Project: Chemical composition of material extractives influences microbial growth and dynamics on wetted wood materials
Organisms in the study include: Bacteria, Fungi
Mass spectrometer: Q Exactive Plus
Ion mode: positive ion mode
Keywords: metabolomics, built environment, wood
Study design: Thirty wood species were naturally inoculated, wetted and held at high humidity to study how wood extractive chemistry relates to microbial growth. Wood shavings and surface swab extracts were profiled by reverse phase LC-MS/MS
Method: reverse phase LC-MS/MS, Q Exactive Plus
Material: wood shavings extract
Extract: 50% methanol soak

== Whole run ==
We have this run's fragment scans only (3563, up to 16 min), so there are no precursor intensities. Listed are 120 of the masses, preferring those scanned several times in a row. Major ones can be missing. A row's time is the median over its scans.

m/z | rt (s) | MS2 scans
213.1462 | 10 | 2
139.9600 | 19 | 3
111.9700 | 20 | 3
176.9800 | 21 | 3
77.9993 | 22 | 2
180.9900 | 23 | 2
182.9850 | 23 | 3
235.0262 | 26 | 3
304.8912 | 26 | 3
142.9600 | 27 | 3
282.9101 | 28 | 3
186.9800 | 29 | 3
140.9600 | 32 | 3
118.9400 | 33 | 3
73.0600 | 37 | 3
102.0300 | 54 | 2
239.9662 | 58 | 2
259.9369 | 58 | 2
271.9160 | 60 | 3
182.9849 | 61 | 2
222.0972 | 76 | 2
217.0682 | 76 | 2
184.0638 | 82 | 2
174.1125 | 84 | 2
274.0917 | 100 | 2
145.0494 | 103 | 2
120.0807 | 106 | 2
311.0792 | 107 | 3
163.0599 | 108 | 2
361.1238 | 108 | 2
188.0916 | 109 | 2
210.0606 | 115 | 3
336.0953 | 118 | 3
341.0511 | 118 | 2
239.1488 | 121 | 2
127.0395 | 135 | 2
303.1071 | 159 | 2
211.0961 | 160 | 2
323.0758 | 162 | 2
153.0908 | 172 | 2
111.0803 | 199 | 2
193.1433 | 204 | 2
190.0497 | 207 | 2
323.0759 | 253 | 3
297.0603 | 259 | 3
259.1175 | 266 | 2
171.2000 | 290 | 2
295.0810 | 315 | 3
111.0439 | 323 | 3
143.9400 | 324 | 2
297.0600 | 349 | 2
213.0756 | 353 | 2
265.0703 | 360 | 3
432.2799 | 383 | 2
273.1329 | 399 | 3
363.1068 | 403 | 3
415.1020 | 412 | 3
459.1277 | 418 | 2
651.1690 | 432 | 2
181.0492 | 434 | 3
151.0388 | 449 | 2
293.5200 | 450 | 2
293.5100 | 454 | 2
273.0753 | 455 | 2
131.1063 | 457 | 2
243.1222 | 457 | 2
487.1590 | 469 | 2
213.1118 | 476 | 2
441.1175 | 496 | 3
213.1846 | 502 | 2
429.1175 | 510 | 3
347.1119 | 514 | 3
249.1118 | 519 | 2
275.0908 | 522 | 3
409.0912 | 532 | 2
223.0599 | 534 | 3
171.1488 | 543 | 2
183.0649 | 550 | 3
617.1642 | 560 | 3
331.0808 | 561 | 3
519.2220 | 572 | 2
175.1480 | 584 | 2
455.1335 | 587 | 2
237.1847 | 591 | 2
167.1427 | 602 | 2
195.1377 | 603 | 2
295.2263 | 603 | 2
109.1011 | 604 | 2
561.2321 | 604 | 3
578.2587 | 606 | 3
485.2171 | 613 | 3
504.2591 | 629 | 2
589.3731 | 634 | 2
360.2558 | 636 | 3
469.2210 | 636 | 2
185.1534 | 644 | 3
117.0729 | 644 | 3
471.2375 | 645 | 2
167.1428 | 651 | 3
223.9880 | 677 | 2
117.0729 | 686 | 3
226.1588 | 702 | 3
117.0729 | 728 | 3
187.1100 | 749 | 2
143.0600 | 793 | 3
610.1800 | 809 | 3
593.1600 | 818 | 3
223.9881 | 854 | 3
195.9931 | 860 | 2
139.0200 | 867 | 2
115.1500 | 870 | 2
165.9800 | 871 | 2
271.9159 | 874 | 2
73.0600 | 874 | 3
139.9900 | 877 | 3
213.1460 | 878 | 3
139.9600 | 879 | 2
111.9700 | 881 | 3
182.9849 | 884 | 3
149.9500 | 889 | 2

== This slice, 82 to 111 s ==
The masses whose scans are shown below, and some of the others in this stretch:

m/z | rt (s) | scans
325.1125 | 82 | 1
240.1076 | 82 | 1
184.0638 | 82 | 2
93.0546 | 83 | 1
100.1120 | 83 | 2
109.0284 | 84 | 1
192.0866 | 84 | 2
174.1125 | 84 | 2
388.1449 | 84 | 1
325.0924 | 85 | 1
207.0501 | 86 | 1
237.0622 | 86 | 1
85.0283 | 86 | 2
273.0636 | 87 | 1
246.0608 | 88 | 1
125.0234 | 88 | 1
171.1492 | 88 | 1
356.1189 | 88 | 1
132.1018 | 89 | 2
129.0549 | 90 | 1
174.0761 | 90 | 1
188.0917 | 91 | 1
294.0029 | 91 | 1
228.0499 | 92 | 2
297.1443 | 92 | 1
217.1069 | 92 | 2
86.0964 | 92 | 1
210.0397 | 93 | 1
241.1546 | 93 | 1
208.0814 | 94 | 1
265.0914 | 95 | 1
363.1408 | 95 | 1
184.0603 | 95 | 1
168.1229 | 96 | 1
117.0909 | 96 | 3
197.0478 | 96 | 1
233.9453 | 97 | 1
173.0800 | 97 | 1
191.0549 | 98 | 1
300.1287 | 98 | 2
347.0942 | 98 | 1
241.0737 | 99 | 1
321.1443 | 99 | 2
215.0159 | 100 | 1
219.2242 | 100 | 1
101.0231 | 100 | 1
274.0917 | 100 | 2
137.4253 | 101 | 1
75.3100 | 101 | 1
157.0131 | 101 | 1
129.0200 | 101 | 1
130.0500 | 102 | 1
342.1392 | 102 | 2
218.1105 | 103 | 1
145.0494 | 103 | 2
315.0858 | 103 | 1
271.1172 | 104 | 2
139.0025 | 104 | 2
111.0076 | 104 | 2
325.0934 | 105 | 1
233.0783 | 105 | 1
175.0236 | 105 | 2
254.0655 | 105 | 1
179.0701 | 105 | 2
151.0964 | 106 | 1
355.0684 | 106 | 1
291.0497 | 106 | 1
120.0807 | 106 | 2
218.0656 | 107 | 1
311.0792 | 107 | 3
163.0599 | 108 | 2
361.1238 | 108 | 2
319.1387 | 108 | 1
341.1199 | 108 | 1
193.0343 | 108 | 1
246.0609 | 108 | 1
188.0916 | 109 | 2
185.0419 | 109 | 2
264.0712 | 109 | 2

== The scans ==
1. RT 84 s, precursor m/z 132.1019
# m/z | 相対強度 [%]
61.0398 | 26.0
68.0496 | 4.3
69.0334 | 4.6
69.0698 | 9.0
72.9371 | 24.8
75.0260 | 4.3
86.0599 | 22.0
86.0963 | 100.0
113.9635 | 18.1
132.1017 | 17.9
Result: C6H14NO2+; most likely C6H13NO2 as [M+H]+. No structure assigned. Likely class: Carboxylic acids and derivatives.
Peak formulas, by exact mass:
m/z 68.0496 C4H6N+
m/z 69.0334 C4H5O+
m/z 69.0698 C5H9+ loss of CH5NO2
m/z 86.0599 C4H8NO+ loss of C2H6O
m/z 86.0963 C5H12N+ loss of CH2O2
m/z 132.1017 precursor
Ranked candidates for C6H13NO2 [M+H]+:
0.24 Leucine, CC(C)CC(N)C(=O)O
0.11 Isoleucine, CCC(C)C(N)C(=O)O
0.03 Norleucine, CCCCC(N)C(=O)O
0.62 not listed

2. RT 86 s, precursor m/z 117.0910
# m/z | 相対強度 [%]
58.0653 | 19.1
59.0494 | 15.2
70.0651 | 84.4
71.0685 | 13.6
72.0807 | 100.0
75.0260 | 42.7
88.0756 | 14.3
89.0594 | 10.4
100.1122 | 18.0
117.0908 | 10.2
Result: Losses from the precursor: C2H4 to 89.0594. By mass alone: 89.0594 C4H9O2+, 88.0756 C4H10NO+, 72.0807 C4H10N+, 70.0651 C4H8N+, 59.0494 C3H7O+, 58.0653 C3H8N+.

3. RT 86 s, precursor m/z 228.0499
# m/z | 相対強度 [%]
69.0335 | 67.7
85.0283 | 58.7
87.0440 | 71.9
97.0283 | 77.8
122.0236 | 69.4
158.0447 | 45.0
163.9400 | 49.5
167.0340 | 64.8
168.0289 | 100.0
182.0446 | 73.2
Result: Ion formula C9H10NO6+; adduct and structure open.
Peak formulas, by exact mass:
m/z 69.0335 C4H5O+ loss of C5H5NO5
m/z 85.0283 C4H5O2+ loss of C5H5NO4
m/z 87.0440 C4H7O2+ loss of C5H3NO4
m/z 97.0283 C5H5O2+ loss of C4H5NO4
m/z 122.0236 C6H4NO2+ loss of C3H6O4
m/z 158.0447 C6H8NO4+ loss of C3H2O2
m/z 167.0340 C8H7O4+ loss of CH3NO2
m/z 168.0289 C7H6NO4+ loss of C2H4O2
m/z 182.0446 C8H8NO4+ loss of CH2O2

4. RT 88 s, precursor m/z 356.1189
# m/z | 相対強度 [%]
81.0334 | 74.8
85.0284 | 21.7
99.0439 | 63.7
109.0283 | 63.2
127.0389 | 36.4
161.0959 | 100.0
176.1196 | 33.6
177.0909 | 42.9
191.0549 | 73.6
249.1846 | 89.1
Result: By mass alone: 127.0389 C6H7O3+, 109.0283 C6H5O2+, 99.0439 C5H7O2+, 85.0284 C4H5O2+, 81.0334 C5H5O+.

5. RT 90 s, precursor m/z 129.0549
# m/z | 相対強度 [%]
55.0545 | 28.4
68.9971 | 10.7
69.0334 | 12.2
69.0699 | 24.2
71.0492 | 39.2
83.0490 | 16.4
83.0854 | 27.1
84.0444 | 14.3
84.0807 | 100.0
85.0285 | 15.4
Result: Losses from the precursor: CH2O2 to 83.0490, C2H4O2 to 69.0334, C2H2O3 to 55.0545. By mass alone: 85.0285 C4H5O2+, 84.0444 C4H6NO+, 83.0490 C5H7O+, 71.0492 C4H7O+, 69.0699 C5H9+, 69.0334 C4H5O+, 55.0545 C4H7+.

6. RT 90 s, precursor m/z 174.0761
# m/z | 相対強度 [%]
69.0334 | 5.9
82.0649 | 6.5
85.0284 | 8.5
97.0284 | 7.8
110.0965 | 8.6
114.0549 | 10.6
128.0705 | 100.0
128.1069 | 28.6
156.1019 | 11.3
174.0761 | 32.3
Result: C7H12NO4+; most likely C7H11NO4 as [M+H]+. No structure assigned.
Peak formulas, by exact mass:
m/z 69.0334 C4H5O+ loss of C3H7NO3
m/z 82.0649 C5H8N+ loss of C2H4O4
m/z 85.0284 C4H5O2+ loss of C3H7NO2
m/z 97.0284 C5H5O2+ loss of C2H7NO2
m/z 114.0549 C5H8NO2+ loss of C2H4O2
m/z 128.0705 C6H10NO2+ loss of CH2O2
m/z 174.0761 precursor

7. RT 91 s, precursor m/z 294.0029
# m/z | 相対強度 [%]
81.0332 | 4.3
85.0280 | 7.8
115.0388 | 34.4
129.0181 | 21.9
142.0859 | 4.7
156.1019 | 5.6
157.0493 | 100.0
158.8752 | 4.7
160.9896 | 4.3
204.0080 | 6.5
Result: By mass alone: 115.0388 C5H7O3+, 85.0280 C4H5O2+. Candidate ion formulas, none certain: C7H10N3O6P2+, score 0.15.

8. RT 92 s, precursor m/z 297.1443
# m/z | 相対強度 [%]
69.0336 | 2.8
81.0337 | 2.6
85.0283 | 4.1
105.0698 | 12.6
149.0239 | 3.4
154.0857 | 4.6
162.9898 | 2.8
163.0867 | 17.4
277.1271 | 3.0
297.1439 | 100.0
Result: Candidate ion formulas, none certain: C14H21N2O5+, score 0.67. Top candidate: [M+H]+ of C14H20N2O5. If C14H21N2O5+: peaks explained: 163.0867 C9H11N2O+, 154.0857 C8H12NO2+, 149.0239 C8H5O3+, 105.0698 C8H9+, 85.0283 C4H5O2+, 81.0337 C5H5O+, 69.0336 C4H5O+.

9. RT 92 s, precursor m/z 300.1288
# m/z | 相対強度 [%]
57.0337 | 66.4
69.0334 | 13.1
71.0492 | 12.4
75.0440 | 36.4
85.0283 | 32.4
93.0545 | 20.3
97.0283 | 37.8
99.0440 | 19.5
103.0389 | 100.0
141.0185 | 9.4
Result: C10H22NO9+; most likely C10H18O9 as [M+NH4]+. No structure assigned.
Peak formulas, by exact mass:
m/z 57.0337 C3H5O+
m/z 69.0334 C4H5O+
m/z 71.0492 C4H7O+
m/z 75.0440 C3H7O2+
m/z 85.0283 C4H5O2+
m/z 93.0545 C3H9O3+
m/z 97.0283 C5H5O2+
m/z 99.0440 C5H7O2+
m/z 103.0389 C4H7O3+ loss of C6H15NO6
m/z 141.0185 C6H5O4+

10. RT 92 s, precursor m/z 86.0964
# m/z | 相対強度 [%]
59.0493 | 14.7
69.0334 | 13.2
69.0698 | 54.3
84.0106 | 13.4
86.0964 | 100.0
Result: Ion formula C5H12N+; adduct and structure open.
Peak formulas, by exact mass:
m/z 69.0698 C5H9+ loss of NH3
m/z 86.0964 precursor

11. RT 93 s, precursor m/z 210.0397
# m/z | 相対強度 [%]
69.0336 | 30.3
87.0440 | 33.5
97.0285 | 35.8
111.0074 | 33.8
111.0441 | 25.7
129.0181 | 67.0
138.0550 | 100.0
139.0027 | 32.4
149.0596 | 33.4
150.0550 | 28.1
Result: C9H8NO5+; most likely C9H7NO5 as [M+H]+. No structure assigned. A better scan would help confirm this.
Peak formulas, by exact mass:
m/z 69.0336 C4H5O+ loss of C5H3NO4
m/z 97.0285 C5H5O2+ loss of C4H3NO3
m/z 111.0074 C5H3O3+ loss of C4H5NO2
m/z 111.0441 C6H7O2+ loss of C3HNO3
m/z 129.0181 C5H5O4+ loss of C4H3NO
m/z 138.0550 C7H8NO2+ loss of C2O3

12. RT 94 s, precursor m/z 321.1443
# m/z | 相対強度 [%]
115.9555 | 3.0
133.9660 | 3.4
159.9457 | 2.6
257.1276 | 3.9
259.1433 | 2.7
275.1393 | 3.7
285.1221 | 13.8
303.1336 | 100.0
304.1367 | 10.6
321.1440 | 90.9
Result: C16H21N2O5+; most likely C16H20N2O5 as [M+H]+. No structure assigned.
Peak formulas, by exact mass:
m/z 285.1221 C16H17N2O3+ loss of 2 H2O
m/z 303.1336 C16H19N2O4+ loss of H2O
m/z 321.1440 precursor
Ranked candidates for C16H20N2O5 [M+H]+:
0.10 Cc1ncc(CO)c(Cc2nc(C)c(O)c(CO)c2CO)c1O
0.90 not listed

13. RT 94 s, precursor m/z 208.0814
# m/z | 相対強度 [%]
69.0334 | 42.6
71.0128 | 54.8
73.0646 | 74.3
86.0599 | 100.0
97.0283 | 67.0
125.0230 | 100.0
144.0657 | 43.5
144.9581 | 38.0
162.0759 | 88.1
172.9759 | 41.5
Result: Ion formula C7H14NO6+; adduct and structure open.
Peak formulas, by exact mass:
m/z 69.0334 C4H5O+ loss of C3H9NO5
m/z 71.0128 C3H3O2+ loss of C4H11NO4
m/z 73.0646 C4H9O+ loss of C3H5NO5
m/z 86.0599 C4H8NO+ loss of C3H6O5
m/z 97.0283 C5H5O2+
m/z 125.0230 C6H5O3+
m/z 144.0657 C6H10NO3+ loss of CH2O2 + H2O
m/z 162.0759 C6H12NO4+ loss of CH2O2

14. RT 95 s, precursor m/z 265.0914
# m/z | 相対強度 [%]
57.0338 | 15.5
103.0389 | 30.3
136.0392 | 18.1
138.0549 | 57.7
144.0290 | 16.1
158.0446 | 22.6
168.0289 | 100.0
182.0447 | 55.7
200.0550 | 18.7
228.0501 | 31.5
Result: Ion formula C10H17O8+; adduct and structure open. A better scan would help confirm this. Much of the strong signal is not assigned to this ion.

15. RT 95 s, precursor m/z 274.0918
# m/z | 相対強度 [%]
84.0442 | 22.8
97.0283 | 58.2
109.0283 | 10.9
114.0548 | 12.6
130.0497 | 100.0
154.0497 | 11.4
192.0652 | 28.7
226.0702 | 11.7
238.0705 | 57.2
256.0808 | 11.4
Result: Ion formula C11H16NO7+; adduct and structure open. Likely class: Carboxylic acids and derivatives.
Peak formulas, by exact mass:
m/z 84.0442 C4H6NO+ loss of C7H10O6
m/z 97.0283 C5H5O2+ loss of C6H11NO5
m/z 109.0283 C6H5O2+ loss of C5H11NO5
m/z 114.0548 C5H8NO2+ loss of C6H8O5
m/z 130.0497 C5H8NO3+ loss of C6H8O4
m/z 154.0497 C7H8NO3+ loss of C4H8O4
m/z 192.0652 C10H10NO3+
m/z 226.0702 C10H12NO5+ loss of CH4O2
m/z 238.0705 C11H12NO5+ loss of 2 H2O
m/z 256.0808 C11H14NO6+ loss of H2O
Ranked candidates for C11H17NO8 [M+H-H2O]+:
0.12 N-Fructosyl pyroglutamate, O=C(O)C1CCC(=O)N1CC1(O)OC(CO)C(O)C1O
0.07 O=C(O)C1CCC(=O)N1CC1(O)OCC(O)C(O)C1O
0.04 O=C(CN1C(=O)CCC1C(=O)O)C(O)C(O)C(O)CO
0.77 not listed

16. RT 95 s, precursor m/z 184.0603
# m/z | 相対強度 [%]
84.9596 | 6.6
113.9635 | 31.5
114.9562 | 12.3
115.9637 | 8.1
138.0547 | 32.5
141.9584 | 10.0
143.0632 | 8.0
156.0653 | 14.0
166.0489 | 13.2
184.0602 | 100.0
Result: C8H10NO4+; most likely C8H9NO4 as [M+H]+. No structure assigned.

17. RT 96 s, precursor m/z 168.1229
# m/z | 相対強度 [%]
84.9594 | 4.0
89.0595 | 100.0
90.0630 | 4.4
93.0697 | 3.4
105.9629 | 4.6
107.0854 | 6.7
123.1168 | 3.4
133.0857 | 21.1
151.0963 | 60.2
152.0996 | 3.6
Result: [M+NH4]+ of C6H14O4, probably Triethylene glycol, OCCOCCOCCO. Likely class: Organooxygen compounds. A better scan would help confirm this.
Peak formulas, by exact mass:
m/z 89.0595 C4H9O2+ (*CCOCCO)
m/z 133.0857 C6H13O3+ loss of H2O + NH3
m/z 151.0963 C6H15O4+ loss of NH3
Ranked candidates for C6H14O4 [M+NH4]+:
0.76 Triethylene glycol, OCCOCCOCCO
0.24 not listed

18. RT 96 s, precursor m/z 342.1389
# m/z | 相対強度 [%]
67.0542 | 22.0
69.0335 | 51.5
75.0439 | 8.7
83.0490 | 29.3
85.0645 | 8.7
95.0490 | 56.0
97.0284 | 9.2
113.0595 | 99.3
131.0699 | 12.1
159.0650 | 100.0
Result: C12H24NO10+; most likely C12H20O10 as [M+NH4]+. No structure assigned.
Peak formulas, by exact mass:
m/z 67.0542 C5H7+
m/z 69.0335 C4H5O+
m/z 75.0439 C3H7O2+
m/z 83.0490 C5H7O+
m/z 85.0645 C5H9O+
m/z 95.0490 C6H7O+
m/z 97.0284 C5H5O2+
m/z 113.0595 C6H9O2+
m/z 131.0699 C6H11O3+
m/z 159.0650 C7H11O4+ loss of C5H13NO6

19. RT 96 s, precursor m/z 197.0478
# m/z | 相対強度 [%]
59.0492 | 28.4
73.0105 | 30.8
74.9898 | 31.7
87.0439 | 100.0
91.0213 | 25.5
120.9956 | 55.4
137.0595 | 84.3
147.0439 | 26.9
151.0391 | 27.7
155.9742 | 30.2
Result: C6H13O5S+; most likely C6H12O5S as [M+H]+. No structure assigned.
Peak formulas, by exact mass:
m/z 59.0492 C3H7O+ loss of C3H6O4S
m/z 73.0105 C3H5S+ loss of C3H8O5
m/z 74.9898 C2H3OS+ loss of C4H10O4
m/z 87.0439 C4H7O2+ loss of C2H6O3S
m/z 91.0213 C3H7OS+ loss of C3H6O4
m/z 120.9956 C3H5O3S+ loss of C3H8O2
Ranked candidates for C6H12O5S [M+H]+:
0.11 1-Thio-glucose, OCC1OC(S)C(O)C(O)C1O
0.89 not listed

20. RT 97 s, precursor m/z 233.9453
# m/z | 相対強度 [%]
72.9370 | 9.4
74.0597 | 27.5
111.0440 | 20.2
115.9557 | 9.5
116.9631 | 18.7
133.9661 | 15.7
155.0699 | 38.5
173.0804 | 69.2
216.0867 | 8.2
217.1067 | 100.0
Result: No confident match or formula.

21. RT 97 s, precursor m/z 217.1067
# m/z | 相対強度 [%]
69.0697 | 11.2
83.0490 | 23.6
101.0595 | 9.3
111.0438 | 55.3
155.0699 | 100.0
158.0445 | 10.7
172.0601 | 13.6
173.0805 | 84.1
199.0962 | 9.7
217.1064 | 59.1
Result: Ion formula C10H17O5+; adduct and structure open.
Peak formulas, by exact mass:
m/z 69.0697 C5H9+ loss of C5H8O5
m/z 83.0490 C5H7O+ loss of C5H10O4
m/z 101.0595 C5H9O2+ loss of C5H8O3
m/z 111.0438 C6H7O2+ loss of C4H10O3
m/z 155.0699 C8H11O3+ loss of C2H6O2
m/z 173.0805 C8H13O4+ loss of C2H4O
m/z 199.0962 C10H15O4+ loss of H2O
m/z 217.1064 precursor

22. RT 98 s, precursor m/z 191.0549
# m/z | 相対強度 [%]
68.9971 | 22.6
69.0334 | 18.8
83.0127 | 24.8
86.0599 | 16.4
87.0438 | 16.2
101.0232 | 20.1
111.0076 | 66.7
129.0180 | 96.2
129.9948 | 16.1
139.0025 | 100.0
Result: C7H11O6+; most likely C7H10O6 as [M+H]+. No structure assigned.
Peak formulas, by exact mass:
m/z 68.9971 C3HO2+ loss of C4H10O4
m/z 69.0334 C4H5O+ loss of C3H6O5
m/z 83.0127 C4H3O2+ loss of C3H8O4
m/z 87.0438 C4H7O2+ loss of C3H4O4
m/z 101.0232 C4H5O3+ loss of C3H6O3
m/z 111.0076 C5H3O3+
m/z 129.0180 C5H5O4+ loss of C2H6O2
Ranked candidates for C7H10O6 [M+H]+:
0.10 2-O-methylascorbic acid, COC1=C(O)C(C(O)CO)OC1=O
0.04 2-[2-(carboxymethyl)-1,3-dioxolan-2-yl]acetic acid, O=C(O)CC1(CC(=O)O)OCCO1
0.86 not listed

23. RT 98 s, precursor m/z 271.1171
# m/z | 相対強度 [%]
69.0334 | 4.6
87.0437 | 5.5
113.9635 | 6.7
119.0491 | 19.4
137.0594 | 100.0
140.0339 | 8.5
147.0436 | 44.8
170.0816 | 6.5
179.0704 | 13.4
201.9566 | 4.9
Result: C13H19O6+; most likely C13H18O6 as [M+H]+. No structure assigned.
Peak formulas, by exact mass:
m/z 69.0334 C4H5O+
m/z 87.0437 C4H7O2+ loss of C9H12O4
m/z 119.0491 C8H7O+ loss of C5H12O5
m/z 137.0594 C8H9O2+ loss of C5H10O4
m/z 147.0436 C9H7O2+
m/z 179.0704 C10H11O3+ loss of C3H8O3

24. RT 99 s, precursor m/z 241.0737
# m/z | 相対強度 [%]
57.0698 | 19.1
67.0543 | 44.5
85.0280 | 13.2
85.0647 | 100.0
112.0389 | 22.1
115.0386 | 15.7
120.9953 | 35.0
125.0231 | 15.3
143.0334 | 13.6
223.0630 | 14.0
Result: Ion C8H17O6S+; neutral C8H16O6S, RDBE 1; structure open.
Peak formulas, by exact mass:
m/z 57.0698 C4H9+ loss of C4H8O6S
m/z 67.0543 C5H7+
m/z 85.0280 C4H5O2+
m/z 85.0647 C5H9O+ loss of C3H8O5S
m/z 115.0386 C5H7O3+
m/z 120.9953 C3H5O3S+ loss of C5H12O3
m/z 125.0231 C6H5O3+
m/z 143.0334 C6H7O4+
m/z 223.0630 C8H15O5S+ loss of H2O

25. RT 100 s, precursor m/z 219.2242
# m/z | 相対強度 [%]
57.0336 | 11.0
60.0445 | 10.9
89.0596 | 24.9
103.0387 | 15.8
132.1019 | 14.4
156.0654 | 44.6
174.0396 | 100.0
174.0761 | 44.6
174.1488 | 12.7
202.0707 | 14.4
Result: Unknown.

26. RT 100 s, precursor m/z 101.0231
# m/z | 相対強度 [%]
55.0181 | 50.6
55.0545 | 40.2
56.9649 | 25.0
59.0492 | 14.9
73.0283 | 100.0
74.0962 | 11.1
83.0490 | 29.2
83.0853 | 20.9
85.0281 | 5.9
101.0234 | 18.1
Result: C4H5O3+; most likely C4H4O3 as [M+H]+. No structure assigned.
Peak formulas, by exact mass:
m/z 55.0181 C3H3O+ loss of CH2O2
m/z 73.0283 C3H5O2+ loss of CO
m/z 101.0234 precursor

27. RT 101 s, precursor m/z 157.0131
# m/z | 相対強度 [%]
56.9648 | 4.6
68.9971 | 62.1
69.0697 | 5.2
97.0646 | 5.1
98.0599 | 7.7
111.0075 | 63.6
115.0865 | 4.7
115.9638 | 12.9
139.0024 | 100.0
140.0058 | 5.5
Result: Ion formula C6H5O5+; adduct and structure open. May be an in-source fragment.
Peak formulas, by exact mass:
m/z 68.9971 C3HO2+ loss of C3H4O3
m/z 111.0075 C5H3O3+ loss of CH2O2

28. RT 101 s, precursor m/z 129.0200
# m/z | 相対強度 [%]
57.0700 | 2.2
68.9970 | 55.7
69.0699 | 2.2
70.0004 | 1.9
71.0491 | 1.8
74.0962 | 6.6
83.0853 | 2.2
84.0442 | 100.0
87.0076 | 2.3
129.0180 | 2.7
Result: Tentative composition C5H5O4+. Much of the strong signal is not assigned to this ion.

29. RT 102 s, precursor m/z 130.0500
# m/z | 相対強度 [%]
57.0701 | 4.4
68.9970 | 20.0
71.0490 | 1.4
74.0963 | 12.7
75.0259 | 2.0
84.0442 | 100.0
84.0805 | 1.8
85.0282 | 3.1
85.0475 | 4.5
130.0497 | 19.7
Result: C5H8NO3+; most likely C5H7NO3 as [M+H]+. No structure assigned. Likely class: Carboxylic acids and derivatives.
Peak formulas, by exact mass:
m/z 68.9970 C3HO2+ loss of C2H7NO
m/z 84.0442 C4H6NO+ loss of CH2O2
m/z 130.0497 precursor
Ranked candidates:
0.28 Pyroglutamic acid, O=C1CCC(C(=O)O)N1 as [M+H]+
0.14 glutamic acid, NC(CCC(=O)O)C(=O)O as [M+H-H2O]+
0.07 4-hydroxy-2,3-dihydro-1H-pyrrole-2-carboxylic acid, O=C(O)C1CC(O)=CN1 as [M+H]+
0.05 3,4-dihydro-2H-1,4-oxazine-3-carboxylic acid, O=C(O)C1COC=CN1 as [M+H]+
0.46 not listed

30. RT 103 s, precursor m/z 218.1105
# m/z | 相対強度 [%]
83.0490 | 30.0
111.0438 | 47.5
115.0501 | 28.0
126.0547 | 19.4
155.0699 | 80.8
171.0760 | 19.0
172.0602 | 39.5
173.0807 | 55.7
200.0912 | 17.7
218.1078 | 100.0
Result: Tentative composition C10H17O5+. The selected precursor is its M+1 isotope peak.

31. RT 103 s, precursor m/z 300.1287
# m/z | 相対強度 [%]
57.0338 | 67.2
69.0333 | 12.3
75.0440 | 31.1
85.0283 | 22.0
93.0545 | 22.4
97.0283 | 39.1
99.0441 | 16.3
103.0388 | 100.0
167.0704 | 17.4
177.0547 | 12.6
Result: C10H22NO9+; most likely C10H18O9 as [M+NH4]+. No structure assigned.
Peak formulas, by exact mass:
m/z 57.0338 C3H5O+
m/z 69.0333 C4H5O+
m/z 75.0440 C3H7O2+
m/z 85.0283 C4H5O2+
m/z 93.0545 C3H9O3+
m/z 97.0283 C5H5O2+
m/z 99.0441 C5H7O2+
m/z 103.0388 C4H7O3+ loss of C6H15NO6
m/z 167.0704 C9H11O3+

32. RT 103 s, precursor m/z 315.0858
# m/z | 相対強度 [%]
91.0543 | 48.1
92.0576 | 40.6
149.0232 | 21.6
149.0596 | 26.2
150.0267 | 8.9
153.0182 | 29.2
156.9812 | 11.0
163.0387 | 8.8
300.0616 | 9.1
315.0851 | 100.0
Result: Tentative composition C17H15O6+.
Peak formulas, by exact mass:
m/z 91.0543 C7H7+
m/z 149.0232 C8H5O3+ loss of C9H10O3
m/z 149.0596 C9H9O2+ loss of C8H6O4
m/z 153.0182 C7H5O4+ loss of C10H10O2
m/z 163.0387 C9H7O3+ loss of C8H8O3
m/z 300.0616 C16H12O6+•
m/z 315.0851 precursor
Ranked candidates for C17H14O6 [M+H]+:
0.16 CC(=O)OC1C(=O)c2c(O)cc(O)cc2OC1c1ccccc1
0.07 Cc1cc(-c2oc3cc(O)cc(O)c3c(=O)c2O)cc(C)c1O
0.06 Cc1cc(-c2oc3cc(O)cc(O)c3c(=O)c2O)cc(O)c1C
0.71 not listed

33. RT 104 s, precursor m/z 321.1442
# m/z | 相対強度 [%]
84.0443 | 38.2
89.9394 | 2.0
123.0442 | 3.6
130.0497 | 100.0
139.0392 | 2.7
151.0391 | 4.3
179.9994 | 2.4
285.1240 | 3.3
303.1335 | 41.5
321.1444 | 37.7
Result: Tentative composition C16H21N2O5+.
Peak formulas, by exact mass:
m/z 84.0443 C4H6NO+
m/z 130.0497 C5H8NO3+ loss of C11H13NO2
m/z 151.0391 C8H7O3+ loss of C8H14N2O2
m/z 303.1335 C16H19N2O4+ loss of H2O
m/z 321.1444 precursor

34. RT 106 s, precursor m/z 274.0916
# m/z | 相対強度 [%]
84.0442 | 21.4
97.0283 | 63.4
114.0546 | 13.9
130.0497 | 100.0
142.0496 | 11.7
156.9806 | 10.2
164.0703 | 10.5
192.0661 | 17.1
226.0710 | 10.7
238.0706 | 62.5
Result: Ion formula C11H16NO7+; adduct and structure open. Likely class: Carboxylic acids and derivatives.
Peak formulas, by exact mass:
m/z 84.0442 C4H6NO+ loss of C7H10O6
m/z 97.0283 C5H5O2+ loss of C6H11NO5
m/z 114.0546 C5H8NO2+ loss of C6H8O5
m/z 130.0497 C5H8NO3+ loss of C6H8O4
m/z 142.0496 C6H8NO3+ loss of C5H8O4
m/z 164.0703 C9H10NO2+ loss of C2H6O5
m/z 192.0661 C10H10NO3+
m/z 226.0710 C10H12NO5+ loss of CH4O2
m/z 238.0706 C11H12NO5+ loss of 2 H2O
Ranked candidates for C11H17NO8 [M+H-H2O]+:
0.12 N-Fructosyl pyroglutamate, O=C(O)C1CCC(=O)N1CC1(O)OC(CO)C(O)C1O
0.07 O=C(O)C1CCC(=O)N1CC1(O)OCC(O)C(O)C1O
0.04 O=C(CN1C(=O)CCC1C(=O)O)C(O)C(O)C(O)CO
0.77 not listed

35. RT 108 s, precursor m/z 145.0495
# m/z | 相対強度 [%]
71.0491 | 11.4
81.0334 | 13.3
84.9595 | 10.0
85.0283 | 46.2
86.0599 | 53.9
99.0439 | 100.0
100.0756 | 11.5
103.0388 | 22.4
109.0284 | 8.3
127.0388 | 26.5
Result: Ion formula C6H9O4+; adduct and structure open.
Peak formulas, by exact mass:
m/z 71.0491 C4H7O+ loss of C2H2O3
m/z 81.0334 C5H5O+ loss of CH2O2 + H2O
m/z 85.0283 C4H5O2+ loss of C2H4O2
m/z 99.0439 C5H7O2+ loss of CH2O2
m/z 103.0388 C4H7O3+ loss of C2H2O
m/z 109.0284 C6H5O2+ loss of 2 H2O
m/z 127.0388 C6H7O3+ loss of H2O

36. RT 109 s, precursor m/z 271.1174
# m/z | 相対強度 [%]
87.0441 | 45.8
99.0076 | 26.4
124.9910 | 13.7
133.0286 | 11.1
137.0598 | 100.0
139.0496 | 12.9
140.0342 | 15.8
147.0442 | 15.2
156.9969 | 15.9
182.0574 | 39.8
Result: C13H19O6+; most likely C13H18O6 as [M+H]+. No structure assigned. A better scan would help confirm this.
Peak formulas, by exact mass:
m/z 87.0441 C4H7O2+ loss of C9H12O4
m/z 99.0076 C4H3O3+ loss of C9H16O3
m/z 133.0286 C8H5O2+
m/z 137.0598 C8H9O2+ loss of C5H10O4
m/z 147.0442 C9H7O2+
m/z 182.0574 C9H10O4+•

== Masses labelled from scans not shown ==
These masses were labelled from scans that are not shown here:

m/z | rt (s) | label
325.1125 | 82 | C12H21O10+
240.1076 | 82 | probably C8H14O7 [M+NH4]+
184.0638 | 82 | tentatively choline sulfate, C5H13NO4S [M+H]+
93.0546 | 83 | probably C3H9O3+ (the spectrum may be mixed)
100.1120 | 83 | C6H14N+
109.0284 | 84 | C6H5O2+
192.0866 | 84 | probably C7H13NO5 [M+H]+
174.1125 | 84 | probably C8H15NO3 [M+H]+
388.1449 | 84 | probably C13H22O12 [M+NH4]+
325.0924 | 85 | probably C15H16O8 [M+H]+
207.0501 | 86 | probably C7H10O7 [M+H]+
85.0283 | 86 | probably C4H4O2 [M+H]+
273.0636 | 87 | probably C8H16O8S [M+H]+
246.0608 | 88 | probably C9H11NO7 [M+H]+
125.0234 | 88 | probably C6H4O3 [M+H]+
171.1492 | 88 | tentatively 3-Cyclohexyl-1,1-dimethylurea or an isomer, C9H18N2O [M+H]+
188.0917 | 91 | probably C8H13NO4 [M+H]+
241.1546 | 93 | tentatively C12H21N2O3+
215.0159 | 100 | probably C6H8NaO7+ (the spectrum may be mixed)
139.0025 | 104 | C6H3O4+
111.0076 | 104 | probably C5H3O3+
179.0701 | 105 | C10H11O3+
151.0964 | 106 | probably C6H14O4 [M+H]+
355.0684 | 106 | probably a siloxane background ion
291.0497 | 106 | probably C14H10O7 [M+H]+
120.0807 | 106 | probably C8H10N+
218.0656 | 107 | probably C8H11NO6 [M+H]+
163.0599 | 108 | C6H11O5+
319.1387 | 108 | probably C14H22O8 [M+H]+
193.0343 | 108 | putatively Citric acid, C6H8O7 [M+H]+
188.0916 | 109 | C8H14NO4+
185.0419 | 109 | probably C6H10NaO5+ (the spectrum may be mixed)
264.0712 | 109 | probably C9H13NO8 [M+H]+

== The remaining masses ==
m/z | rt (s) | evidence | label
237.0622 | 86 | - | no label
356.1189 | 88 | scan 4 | no label
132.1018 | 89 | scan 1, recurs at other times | probably C6H13NO2 [M+H]+ (perhaps background, or a peak's tail)
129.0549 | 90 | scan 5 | no label
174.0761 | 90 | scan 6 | probably C7H11NO4 [M+H]+
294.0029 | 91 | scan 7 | no label
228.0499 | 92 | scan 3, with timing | probably [M+H-H2O]+ of the molecule that gives 246.0608 (C9H11NO7)
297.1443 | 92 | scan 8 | no label
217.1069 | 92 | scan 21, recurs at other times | C10H17O5+ (perhaps background, or a peak's tail)
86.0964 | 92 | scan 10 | C5H12N+
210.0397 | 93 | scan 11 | probably C9H7NO5 [M+H]+
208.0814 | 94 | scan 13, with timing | probably [M+NH4]+ of the molecule that gives 191.0549 (C7H10O6)
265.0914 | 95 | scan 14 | probably C10H17O8+ (the spectrum may be mixed)
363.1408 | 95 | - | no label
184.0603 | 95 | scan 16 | probably C8H9NO4 [M+H]+
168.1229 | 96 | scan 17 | likely Triethylene glycol, C6H14O4 [M+NH4]+, usually a lab contaminant
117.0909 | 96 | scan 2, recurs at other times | no label (perhaps background, or a peak's tail)
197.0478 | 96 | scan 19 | probably C6H12O5S [M+H]+
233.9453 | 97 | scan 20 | no label
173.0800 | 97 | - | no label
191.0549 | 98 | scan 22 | probably C7H10O6 [M+H]+
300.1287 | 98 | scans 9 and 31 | probably C10H18O9 [M+NH4]+
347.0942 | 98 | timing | probably [M+Na]+ of the molecule that gives 342.1392 (C12H20O10)
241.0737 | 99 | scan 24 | C8H17O6S+
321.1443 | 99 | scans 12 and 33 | probably C16H20N2O5 [M+H]+
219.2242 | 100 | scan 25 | no label
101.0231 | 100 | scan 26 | probably C4H4O3 [M+H]+
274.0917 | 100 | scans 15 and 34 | C11H16NO7+
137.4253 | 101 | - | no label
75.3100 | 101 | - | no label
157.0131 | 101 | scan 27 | C6H5O5+
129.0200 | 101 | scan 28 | tentatively C5H5O4+ (the spectrum may be mixed)
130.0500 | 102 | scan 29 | probably C5H7NO3 [M+H]+
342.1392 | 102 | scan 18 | probably C12H20O10 [M+NH4]+
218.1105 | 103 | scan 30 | perhaps an isotope peak of C10H17O5+
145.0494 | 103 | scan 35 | C6H9O4+
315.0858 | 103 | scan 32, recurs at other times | tentatively C17H15O6+ (perhaps background, or a peak's tail)
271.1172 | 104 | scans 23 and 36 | probably C13H18O6 [M+H]+
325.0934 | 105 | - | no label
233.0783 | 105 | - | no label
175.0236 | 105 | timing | probably [M+H-H2O]+ of the molecule that gives 193.0343 (putatively Citric acid)
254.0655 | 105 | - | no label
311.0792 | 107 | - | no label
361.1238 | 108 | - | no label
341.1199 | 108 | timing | probably [M+Na]+ of the molecule that gives 319.1387 (C14H22O8)
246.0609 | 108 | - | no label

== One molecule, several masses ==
- At 88 s, 2 masses probably come from one molecule, C9H11NO7: 246.0608 [M+H]+ and 228.0499 [M+H-H2O]+.
- At 98 s, 2 masses probably come from one molecule, C7H10O6: 191.0549 [M+H]+ and 208.0814 [M+NH4]+.
- At 102 s, 2 masses probably come from one molecule, C12H20O10: 342.1392 [M+NH4]+ and 347.0942 [M+Na]+.
- At 108 s, 2 masses probably come from one molecule, C14H22O8: 319.1387 [M+H]+ and 341.1199 [M+Na]+.
- At 108 s, 2 masses probably come from one molecule, putatively Citric acid (C6H8O7): 193.0343 [M+H]+ and 175.0236 [M+H-H2O]+.